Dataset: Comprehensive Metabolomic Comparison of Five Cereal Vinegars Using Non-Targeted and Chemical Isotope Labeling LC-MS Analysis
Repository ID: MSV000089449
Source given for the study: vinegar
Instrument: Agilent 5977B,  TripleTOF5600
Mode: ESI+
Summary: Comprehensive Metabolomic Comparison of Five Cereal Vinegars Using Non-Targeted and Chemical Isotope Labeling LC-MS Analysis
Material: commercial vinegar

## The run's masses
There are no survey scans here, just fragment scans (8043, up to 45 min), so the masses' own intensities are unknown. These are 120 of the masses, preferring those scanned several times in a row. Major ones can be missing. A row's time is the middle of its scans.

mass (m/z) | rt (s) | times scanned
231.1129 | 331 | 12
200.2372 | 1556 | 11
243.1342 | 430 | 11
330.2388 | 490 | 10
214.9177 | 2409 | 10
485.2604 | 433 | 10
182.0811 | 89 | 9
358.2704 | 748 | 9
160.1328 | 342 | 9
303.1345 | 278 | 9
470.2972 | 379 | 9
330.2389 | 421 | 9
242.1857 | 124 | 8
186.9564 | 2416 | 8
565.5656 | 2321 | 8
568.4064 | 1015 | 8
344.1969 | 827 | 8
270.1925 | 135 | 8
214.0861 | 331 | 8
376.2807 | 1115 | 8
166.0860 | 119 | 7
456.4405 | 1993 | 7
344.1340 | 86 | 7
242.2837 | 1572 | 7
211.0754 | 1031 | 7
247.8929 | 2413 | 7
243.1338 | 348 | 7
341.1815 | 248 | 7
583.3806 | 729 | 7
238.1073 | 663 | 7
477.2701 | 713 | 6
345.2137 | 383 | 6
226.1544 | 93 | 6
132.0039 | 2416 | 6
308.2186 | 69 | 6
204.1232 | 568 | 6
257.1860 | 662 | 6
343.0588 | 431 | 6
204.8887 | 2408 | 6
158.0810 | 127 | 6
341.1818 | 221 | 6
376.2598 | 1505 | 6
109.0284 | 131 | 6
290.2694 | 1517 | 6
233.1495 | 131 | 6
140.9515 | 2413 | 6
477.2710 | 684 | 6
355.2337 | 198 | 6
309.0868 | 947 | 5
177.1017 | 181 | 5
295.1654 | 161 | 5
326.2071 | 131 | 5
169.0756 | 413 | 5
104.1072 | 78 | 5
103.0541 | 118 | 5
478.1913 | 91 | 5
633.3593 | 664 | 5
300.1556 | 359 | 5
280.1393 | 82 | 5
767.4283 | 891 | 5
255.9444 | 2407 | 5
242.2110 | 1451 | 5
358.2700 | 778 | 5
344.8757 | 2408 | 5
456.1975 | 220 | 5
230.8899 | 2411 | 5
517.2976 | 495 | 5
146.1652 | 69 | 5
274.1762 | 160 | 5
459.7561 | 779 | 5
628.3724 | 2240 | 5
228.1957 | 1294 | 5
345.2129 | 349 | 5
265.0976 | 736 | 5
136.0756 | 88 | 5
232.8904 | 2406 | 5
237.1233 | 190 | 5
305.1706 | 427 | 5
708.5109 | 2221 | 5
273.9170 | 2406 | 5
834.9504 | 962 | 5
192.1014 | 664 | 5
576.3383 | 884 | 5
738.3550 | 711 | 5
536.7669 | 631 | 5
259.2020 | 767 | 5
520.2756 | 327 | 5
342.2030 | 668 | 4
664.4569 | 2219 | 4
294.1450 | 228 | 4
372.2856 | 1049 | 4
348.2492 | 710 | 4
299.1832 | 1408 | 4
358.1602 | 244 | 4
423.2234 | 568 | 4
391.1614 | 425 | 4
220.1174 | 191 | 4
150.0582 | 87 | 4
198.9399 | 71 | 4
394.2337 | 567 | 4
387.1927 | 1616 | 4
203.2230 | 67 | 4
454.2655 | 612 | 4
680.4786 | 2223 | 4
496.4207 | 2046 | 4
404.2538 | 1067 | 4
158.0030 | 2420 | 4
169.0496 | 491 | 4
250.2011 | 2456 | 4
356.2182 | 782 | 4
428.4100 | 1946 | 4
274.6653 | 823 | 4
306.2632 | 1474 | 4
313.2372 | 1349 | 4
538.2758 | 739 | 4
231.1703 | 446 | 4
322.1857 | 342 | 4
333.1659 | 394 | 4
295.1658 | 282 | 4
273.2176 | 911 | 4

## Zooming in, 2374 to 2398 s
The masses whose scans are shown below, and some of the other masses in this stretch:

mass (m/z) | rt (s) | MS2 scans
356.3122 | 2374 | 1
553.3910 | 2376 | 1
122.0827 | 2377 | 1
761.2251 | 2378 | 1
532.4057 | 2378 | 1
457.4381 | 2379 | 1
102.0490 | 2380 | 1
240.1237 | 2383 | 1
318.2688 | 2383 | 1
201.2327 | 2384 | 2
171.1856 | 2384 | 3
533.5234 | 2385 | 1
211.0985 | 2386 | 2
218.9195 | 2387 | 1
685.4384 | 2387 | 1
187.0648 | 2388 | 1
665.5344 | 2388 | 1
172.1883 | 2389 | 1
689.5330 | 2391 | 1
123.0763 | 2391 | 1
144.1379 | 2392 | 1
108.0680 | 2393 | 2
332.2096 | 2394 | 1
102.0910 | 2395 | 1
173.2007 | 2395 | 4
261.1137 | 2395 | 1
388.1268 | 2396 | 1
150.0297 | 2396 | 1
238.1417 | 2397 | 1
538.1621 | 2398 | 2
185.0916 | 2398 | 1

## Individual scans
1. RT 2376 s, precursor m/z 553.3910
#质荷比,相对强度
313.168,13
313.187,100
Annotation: Ion formula probably C30H58NaO5S+. This ion alone may not settle the call.

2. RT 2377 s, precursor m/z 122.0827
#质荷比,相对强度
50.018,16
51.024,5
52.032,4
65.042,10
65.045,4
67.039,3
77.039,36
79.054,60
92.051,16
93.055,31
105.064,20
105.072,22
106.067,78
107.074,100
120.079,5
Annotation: Low-mass fragments fit 93.055 C3H9O3+, 79.054 C6H7+, 77.039 C6H5+.

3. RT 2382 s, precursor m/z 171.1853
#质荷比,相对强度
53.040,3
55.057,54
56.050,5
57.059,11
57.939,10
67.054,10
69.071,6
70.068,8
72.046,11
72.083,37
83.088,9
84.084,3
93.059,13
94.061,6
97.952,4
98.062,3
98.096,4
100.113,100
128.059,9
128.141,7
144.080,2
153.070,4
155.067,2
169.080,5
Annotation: Ion formula probably C10H23N2+. This spectrum alone may not be enough to confirm it. Some main peaks are unassigned, so the spectrum may be mixed.

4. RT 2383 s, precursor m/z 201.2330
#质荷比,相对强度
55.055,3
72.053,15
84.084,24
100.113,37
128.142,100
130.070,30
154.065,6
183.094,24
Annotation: The ion is C12H29N2+. A better scan would help confirm this. Some main peaks are unassigned, so the spectrum may be mixed.

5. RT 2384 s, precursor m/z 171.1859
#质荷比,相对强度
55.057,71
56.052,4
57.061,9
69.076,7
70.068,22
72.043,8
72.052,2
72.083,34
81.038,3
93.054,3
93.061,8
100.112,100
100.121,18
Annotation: Ion formula probably C10H23N2+. This spectrum alone may not be enough to confirm it. Some main peaks are unassigned, so the spectrum may be mixed.

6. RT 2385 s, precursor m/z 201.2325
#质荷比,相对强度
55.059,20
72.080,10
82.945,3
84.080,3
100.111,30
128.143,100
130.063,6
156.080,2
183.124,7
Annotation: Ion formula probably C12H29N2+. This spectrum alone may not be enough to confirm it. (p = 0.69).
Peaks:
- 72.080: C4H10N+
- 128.143: C8H18N+ loss of C4H11N

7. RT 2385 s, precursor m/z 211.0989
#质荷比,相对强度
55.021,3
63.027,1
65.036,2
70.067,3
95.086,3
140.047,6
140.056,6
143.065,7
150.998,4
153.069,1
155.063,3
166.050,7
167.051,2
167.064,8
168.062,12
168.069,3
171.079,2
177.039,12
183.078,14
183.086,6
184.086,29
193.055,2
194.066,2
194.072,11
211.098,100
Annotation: Ion formula probably C12H11N4+. A better scan would help confirm this.

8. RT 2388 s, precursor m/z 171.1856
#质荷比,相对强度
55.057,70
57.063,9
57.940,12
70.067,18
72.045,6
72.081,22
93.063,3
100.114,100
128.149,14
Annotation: Ion formula probably C10H23N2+. This spectrum alone may not be enough to confirm it. Some main peaks are unassigned, so the spectrum may be mixed.

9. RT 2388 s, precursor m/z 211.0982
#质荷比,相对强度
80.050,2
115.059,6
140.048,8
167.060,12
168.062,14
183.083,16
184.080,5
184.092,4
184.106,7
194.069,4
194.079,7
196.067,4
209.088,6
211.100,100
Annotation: Ion formula probably C12H11N4+. A better scan would help confirm this.

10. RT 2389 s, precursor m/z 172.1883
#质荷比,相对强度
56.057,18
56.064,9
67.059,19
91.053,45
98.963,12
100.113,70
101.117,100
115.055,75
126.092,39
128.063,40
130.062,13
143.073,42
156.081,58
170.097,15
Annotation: Ion formula probably C10H23N2+. What was isolated is the M+1 isotope of that ion.

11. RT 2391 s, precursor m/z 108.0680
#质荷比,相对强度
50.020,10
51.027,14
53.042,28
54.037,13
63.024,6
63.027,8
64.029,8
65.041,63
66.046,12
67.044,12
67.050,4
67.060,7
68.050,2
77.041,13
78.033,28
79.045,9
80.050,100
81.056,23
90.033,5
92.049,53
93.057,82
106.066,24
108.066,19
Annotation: Precursor loses 3 H2O to 54.037. Low-mass fragments fit 92.049 C6H6N+, 80.050 C5H6N+, 78.033 C5H4N+, 63.024 C5H3+.

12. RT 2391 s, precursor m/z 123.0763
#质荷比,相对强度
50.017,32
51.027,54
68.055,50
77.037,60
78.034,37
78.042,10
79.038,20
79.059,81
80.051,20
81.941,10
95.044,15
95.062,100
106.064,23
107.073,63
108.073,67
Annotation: Unassigned.

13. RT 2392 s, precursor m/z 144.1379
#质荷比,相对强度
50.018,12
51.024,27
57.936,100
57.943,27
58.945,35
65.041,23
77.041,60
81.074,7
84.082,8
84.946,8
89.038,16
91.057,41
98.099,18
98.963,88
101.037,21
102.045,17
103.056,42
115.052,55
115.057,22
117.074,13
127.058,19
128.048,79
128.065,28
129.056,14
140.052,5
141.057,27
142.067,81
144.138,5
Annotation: Ion formula probably C8H18NO+. Some main peaks are unassigned, so the spectrum may be mixed.

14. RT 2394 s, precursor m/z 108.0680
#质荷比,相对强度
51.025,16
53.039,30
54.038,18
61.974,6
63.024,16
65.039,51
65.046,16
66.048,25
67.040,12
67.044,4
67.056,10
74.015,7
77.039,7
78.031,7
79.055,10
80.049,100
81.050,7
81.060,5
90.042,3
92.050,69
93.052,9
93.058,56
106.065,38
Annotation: Low-mass fragments fit 92.050 C6H6N+, 80.049 C5H6N+, 79.055 C6H7+, 77.039 C6H5+, 65.039 C5H5+, 53.039 C4H5+.

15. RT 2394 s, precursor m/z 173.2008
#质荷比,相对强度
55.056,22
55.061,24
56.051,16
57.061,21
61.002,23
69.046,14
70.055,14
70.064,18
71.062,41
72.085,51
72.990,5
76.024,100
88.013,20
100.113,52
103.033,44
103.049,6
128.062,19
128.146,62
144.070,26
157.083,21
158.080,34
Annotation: Ion formula probably C10H25N2+. This spectrum alone may not be enough to confirm it. Some main peaks are unassigned, so the spectrum may be mixed.

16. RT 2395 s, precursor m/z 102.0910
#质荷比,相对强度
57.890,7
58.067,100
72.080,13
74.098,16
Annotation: Ion formula probably C5H12NO+. This spectrum alone may not be enough to confirm it. Some main peaks are unassigned, so the spectrum may be mixed.

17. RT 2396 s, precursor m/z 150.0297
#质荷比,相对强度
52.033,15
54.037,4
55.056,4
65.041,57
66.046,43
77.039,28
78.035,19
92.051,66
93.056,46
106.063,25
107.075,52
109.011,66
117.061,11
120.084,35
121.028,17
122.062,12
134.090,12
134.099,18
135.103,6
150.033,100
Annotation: Low-mass fragments fit 78.035 C5H4N+.

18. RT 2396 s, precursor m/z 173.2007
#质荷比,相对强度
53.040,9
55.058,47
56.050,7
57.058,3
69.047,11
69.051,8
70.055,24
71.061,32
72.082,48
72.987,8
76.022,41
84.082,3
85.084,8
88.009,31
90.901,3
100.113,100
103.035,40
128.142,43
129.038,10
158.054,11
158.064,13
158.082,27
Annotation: Ion formula probably C10H25N2+. This spectrum alone may not be enough to confirm it. Some main peaks are unassigned, so the spectrum may be mixed.

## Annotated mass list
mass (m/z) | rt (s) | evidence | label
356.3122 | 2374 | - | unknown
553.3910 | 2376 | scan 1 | tentatively C30H58NaO5S+
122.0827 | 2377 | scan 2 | unknown
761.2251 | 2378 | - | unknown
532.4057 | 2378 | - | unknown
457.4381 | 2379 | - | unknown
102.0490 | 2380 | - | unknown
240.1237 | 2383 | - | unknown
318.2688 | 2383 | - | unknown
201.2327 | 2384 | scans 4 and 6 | probably C12H29N2+ (the spectrum may be mixed)
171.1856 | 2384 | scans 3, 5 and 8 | tentatively C10H23N2+ (the spectrum may be mixed)
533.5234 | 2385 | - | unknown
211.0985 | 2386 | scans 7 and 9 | tentatively C12H11N4+
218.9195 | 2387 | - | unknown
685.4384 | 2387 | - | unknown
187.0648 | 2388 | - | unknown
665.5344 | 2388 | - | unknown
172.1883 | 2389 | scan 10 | perhaps an isotope peak of C10H23N2+
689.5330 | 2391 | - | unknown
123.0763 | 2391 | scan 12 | unknown
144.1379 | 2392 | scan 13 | tentatively C8H18NO+ (the spectrum may be mixed)
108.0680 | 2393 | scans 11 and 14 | unknown
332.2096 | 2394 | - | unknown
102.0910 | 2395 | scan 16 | tentatively C5H12NO+ (the spectrum may be mixed)
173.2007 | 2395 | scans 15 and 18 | tentatively C10H25N2+ (the spectrum may be mixed)
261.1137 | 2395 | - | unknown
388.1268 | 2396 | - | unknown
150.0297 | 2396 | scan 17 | unknown
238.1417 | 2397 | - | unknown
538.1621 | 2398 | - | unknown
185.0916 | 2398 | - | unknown